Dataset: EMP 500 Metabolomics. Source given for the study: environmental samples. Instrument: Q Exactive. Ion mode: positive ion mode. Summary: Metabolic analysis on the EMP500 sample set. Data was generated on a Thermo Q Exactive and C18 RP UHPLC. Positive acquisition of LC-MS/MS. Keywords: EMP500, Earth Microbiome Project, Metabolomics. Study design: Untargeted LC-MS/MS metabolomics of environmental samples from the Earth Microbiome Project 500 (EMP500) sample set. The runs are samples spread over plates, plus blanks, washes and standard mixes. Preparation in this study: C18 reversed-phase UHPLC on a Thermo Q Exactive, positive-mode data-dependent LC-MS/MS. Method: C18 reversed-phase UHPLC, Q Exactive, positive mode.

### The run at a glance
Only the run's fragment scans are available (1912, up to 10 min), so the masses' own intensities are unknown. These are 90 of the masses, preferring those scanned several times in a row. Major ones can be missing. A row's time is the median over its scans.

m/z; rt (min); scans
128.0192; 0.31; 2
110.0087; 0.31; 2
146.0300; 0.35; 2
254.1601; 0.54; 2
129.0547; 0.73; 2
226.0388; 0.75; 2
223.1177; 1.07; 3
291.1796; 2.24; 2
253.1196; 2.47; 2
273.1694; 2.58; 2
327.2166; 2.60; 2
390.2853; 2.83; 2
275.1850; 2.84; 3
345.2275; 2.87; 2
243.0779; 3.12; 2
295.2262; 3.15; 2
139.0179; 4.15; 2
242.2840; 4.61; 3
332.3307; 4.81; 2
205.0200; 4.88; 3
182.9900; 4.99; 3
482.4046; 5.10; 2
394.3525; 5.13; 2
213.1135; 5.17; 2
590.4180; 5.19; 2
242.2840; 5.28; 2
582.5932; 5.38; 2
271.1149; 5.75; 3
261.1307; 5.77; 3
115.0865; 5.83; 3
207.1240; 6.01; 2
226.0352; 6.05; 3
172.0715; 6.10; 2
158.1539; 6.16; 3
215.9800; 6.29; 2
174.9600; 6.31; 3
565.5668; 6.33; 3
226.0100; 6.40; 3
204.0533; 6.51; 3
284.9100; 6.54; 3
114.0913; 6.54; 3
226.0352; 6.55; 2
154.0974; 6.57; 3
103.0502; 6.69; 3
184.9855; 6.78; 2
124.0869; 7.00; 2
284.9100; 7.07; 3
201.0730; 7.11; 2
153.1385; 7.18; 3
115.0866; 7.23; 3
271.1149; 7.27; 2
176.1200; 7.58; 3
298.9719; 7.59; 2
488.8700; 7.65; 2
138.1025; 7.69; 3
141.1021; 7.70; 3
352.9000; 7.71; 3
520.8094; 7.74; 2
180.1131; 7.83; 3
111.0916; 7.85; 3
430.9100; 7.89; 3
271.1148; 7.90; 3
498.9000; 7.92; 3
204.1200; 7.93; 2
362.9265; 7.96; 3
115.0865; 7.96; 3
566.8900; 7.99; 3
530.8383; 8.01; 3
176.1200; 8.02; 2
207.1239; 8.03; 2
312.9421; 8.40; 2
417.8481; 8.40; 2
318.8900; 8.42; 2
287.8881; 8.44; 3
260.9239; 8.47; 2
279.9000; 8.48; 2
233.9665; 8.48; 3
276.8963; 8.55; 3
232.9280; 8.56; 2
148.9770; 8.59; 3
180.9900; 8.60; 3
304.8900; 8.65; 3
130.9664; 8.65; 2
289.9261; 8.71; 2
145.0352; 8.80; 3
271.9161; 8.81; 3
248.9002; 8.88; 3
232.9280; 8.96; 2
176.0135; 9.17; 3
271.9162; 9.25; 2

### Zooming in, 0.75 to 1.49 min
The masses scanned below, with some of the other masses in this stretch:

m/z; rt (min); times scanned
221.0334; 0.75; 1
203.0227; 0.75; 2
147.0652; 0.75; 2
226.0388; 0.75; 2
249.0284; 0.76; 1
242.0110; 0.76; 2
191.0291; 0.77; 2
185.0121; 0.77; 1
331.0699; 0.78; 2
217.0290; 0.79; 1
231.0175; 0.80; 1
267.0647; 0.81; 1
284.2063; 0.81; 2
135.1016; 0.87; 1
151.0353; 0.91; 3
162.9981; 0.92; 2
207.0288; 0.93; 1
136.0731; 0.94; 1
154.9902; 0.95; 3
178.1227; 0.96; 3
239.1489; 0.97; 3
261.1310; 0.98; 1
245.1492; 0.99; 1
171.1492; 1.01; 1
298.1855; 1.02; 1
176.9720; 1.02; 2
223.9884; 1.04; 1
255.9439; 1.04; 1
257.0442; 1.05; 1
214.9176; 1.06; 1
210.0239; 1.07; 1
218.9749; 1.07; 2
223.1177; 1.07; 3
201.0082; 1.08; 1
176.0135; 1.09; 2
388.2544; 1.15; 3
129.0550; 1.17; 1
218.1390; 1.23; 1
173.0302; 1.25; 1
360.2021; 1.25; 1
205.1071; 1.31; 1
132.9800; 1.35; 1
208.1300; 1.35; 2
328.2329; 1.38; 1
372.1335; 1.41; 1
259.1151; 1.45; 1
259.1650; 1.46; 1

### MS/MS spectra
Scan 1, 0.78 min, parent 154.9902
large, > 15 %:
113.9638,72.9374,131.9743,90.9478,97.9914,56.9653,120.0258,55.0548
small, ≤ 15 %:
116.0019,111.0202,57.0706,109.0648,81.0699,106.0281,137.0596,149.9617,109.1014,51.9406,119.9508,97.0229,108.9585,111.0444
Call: Likely inorganic or metal-containing ion.

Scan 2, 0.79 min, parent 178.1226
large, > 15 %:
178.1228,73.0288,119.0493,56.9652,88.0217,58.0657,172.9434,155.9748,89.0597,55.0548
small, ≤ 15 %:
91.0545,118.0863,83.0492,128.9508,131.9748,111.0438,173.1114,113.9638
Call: Best ion formula, uncertain: C11H16NO+.

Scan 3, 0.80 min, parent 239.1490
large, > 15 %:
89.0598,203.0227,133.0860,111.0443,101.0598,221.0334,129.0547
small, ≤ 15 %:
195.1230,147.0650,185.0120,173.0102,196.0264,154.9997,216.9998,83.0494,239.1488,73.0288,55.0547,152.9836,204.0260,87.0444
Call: [M+H]+ of C10H22O6; a weak lead is pentaethylene glycol, OCCOCCOCCOCCOCCO or something close to it.
Peak assignments:
  m/z 55.0547 C4H7+
  m/z 73.0288 C3H5O2+
  m/z 83.0494 C5H7O+
  m/z 87.0444 C4H7O2+
  m/z 89.0598 C4H9O2+
  m/z 101.0598 C5H9O2+
  m/z 111.0443 C6H7O2+
  m/z 129.0547 C6H9O3+
  m/z 133.0860 C6H13O3+
  m/z 195.1230 C8H19O5+
  m/z 239.1488 C10H23O6+ (precursor)
Possible structures for C10H22O6 [M+H]+ (probability):
  pentaethylene glycol, OCCOCCOCCOCCOCCO: 43%
  none of these: 57%

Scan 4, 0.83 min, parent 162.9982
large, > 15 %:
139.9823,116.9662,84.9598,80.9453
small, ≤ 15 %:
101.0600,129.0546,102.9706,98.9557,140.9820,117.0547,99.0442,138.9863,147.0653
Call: Likely inorganic or metal-containing ion. A better scan would help confirm this.

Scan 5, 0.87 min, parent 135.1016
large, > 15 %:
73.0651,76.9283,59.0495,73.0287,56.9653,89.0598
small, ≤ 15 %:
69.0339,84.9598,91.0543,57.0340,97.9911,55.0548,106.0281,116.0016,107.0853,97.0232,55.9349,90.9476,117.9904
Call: Tentatively 2-(2-Ethoxyethoxy)ethanol, CCOCCOCCO (C6H14O3, [M+H]+).
Peak assignments:
  m/z 55.0548 C4H7+
  m/z 57.0340 C3H5O+
  m/z 59.0495 C3H7O+
  m/z 69.0339 C4H5O+
  m/z 73.0287 C3H5O2+
  m/z 73.0651 C4H9O+
  m/z 89.0598 C4H9O2+
Possible structures for C6H14O3 [M+H]+ (probability):
  2-(2-Ethoxyethoxy)ethanol, CCOCCOCCO: 58%
  2-(1-ethoxyethoxy)ethanol, CCOC(C)OCCO: 4%
  none of these: 38%

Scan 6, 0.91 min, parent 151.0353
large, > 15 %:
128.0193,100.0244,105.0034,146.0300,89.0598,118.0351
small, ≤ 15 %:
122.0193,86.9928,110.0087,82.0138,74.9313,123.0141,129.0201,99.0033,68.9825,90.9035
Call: Likely magnesium adduct ion: MgC5H7N2O2+.

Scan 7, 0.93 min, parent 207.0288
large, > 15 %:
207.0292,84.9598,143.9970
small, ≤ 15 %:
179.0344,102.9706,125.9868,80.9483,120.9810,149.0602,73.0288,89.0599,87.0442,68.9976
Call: Likely calcium adduct ion: CaC4H11N2O5+.

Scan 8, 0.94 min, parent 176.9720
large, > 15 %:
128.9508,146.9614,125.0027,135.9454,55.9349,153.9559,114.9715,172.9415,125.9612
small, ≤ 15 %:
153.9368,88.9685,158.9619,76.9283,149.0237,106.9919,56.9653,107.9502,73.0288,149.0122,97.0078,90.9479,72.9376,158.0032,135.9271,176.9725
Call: Likely inorganic or metal-containing ion.

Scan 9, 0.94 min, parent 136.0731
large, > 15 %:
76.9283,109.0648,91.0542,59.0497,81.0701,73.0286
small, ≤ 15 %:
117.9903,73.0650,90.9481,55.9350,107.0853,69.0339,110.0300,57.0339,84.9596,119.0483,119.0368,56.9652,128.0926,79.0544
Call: Composition C6H11NNaO+; not identified further. Another ion of the same compound would help confirm this.

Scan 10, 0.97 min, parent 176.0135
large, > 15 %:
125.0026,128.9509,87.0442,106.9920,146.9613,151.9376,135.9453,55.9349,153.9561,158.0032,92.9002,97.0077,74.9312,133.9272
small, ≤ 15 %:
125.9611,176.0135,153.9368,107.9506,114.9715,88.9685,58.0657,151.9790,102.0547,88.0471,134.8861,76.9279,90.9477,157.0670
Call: Likely inorganic or metal-containing ion. A better scan would help confirm this.

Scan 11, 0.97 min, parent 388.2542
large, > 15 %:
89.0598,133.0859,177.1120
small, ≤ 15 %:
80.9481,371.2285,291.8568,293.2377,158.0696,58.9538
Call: [M+NH4]+ of C16H34O9, probably Octaethylene glycol, OCCOCCOCCOCCOCCOCCOCCOCCO.
Peak assignments:
  m/z 89.0598 C4H9O2+ from *CCOCCO
  m/z 133.0859 C6H13O3+ from *CCOCCOCCO
  m/z 177.1120 C8H17O4+ from *CCOCCOCCOCCO
  m/z 371.2285 C16H35O9+
Possible structures for C16H34O9 [M+NH4]+ (probability):
  Octaethylene glycol, OCCOCCOCCOCCOCCOCCOCCOCCO: 77%
  none of these: 23%

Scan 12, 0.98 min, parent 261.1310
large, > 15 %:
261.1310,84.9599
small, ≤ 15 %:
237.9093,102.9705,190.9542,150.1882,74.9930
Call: Composition C10H22NaO6+; not identified further. Another ion of the same compound would help confirm this.

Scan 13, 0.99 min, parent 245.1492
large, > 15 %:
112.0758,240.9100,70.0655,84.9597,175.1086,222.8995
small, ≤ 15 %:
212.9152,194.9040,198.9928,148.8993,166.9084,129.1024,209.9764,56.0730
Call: Ion C11H21N2O4+, likely [M+H]+ of C11H20N2O4; structure open. Likely class: Carboxylic acids and derivatives.
Peak assignments:
  m/z 70.0655 C4H8N+
  m/z 112.0758 C6H10NO+
  m/z 129.1024 C6H13N2O+
  m/z 175.1086 C7H15N2O3+

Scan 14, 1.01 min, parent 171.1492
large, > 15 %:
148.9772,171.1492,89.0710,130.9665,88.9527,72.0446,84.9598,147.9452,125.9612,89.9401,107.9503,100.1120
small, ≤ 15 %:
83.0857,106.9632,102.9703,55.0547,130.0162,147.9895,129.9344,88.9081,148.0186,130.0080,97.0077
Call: Best ion formula, uncertain: C9H19N2O+. Much of the strong signal is not assigned to this ion.

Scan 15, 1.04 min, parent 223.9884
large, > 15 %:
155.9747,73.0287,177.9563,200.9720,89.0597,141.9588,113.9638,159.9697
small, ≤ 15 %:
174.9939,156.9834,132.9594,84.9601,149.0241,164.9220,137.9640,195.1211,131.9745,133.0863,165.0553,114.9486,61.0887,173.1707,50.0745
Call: Likely inorganic or metal-containing ion.

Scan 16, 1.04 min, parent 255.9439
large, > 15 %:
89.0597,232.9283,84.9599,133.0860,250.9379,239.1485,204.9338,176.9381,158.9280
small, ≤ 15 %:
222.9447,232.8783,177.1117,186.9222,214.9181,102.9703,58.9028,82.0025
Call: Likely inorganic or metal-containing ion.

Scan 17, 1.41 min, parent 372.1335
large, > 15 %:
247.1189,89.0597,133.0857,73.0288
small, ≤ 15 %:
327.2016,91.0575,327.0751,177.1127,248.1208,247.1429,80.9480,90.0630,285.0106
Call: Precursor loses C2H7N to 327.0751. Fragments with one fitting formula: 89.0597 C4H9O2+, 73.0288 C3H5O2+. Possible markers: 89.0597 (polyethylene glycol unit). No confident formula. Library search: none.

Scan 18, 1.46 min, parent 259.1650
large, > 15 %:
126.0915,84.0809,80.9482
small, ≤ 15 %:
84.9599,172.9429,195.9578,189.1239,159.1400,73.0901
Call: Ion C12H23N2O4+, likely [M+H]+ of C12H22N2O4; structure open. Likely class: Carboxylic acids and derivatives. A better scan would help confirm this.
Peak assignments:
  m/z 84.0809 C5H10N+
  m/z 126.0915 C7H12NO+
  m/z 189.1239 C8H17N2O3+
Possible structures for C12H22N2O4 [M+H]+ (probability):
  CCCC(=O)NCCCCC(NC(C)=O)C(=O)O (in silico): 10%
  CCCC(=O)NC(CCCCNC(C)=O)C(=O)O (in silico): 10%
  none of these: 80%

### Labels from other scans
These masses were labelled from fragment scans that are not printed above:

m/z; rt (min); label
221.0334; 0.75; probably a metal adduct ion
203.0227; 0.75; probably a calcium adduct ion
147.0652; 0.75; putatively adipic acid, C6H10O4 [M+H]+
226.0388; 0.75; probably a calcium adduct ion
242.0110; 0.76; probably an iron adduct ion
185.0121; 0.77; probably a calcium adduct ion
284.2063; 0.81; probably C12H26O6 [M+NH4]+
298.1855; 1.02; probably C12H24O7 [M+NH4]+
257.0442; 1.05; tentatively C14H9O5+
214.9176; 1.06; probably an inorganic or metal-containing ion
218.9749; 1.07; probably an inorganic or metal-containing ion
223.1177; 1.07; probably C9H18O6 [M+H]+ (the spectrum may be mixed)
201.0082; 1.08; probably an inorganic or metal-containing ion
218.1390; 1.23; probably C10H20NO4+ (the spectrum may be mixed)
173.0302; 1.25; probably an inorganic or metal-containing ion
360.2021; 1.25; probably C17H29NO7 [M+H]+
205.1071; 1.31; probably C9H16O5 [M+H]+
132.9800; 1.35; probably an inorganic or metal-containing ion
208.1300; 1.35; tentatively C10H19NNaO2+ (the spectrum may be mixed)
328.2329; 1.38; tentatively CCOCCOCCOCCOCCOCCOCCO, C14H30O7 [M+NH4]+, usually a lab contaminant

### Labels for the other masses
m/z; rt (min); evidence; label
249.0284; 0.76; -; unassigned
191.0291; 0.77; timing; probably [M+2Na-H]+ of the molecule that gives 147.0652 (putatively adipic acid)
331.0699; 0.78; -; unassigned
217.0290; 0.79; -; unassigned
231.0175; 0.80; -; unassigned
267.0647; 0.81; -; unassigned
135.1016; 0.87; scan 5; tentatively 2-(2-Ethoxyethoxy)ethanol, C6H14O3 [M+H]+, usually a lab contaminant
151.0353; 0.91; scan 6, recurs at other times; probably a magnesium adduct ion (perhaps background, or a peak's tail)
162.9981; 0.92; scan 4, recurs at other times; probably an inorganic or metal-containing ion (perhaps background, or a peak's tail)
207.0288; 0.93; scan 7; probably a calcium adduct ion
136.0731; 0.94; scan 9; probably C6H11NNaO+
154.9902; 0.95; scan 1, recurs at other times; probably an inorganic or metal-containing ion (perhaps background, or a peak's tail)
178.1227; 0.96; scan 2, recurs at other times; tentatively C11H16NO+ (perhaps background, or a peak's tail)
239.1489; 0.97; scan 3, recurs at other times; tentatively pentaethylene glycol or an isomer, C10H22O6 [M+H]+, usually a lab contaminant (perhaps background, or a peak's tail)
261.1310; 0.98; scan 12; probably C10H22NaO6+
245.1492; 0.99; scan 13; probably C11H20N2O4 [M+H]+
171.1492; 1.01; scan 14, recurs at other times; tentatively C9H19N2O+ (the spectrum may be mixed) (perhaps background, or a peak's tail)
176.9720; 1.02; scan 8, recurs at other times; probably an inorganic or metal-containing ion (perhaps background, or a peak's tail)
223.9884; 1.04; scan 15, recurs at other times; probably an inorganic or metal-containing ion (perhaps background, or a peak's tail)
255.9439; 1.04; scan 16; probably an inorganic or metal-containing ion
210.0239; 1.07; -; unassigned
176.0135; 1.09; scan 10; probably an inorganic or metal-containing ion
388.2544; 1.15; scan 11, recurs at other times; likely Octaethylene glycol, C16H34O9 [M+NH4]+, usually a lab contaminant (perhaps background, or a peak's tail)
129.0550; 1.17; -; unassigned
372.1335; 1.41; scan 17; unassigned
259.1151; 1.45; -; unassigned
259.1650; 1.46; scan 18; probably C12H22N2O4 [M+H]+

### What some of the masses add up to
- At 0.75 min, 2 masses probably come from one molecule, putatively adipic acid (C6H10O4): 147.0652 [M+H]+ and 191.0291 [M+2Na-H]+.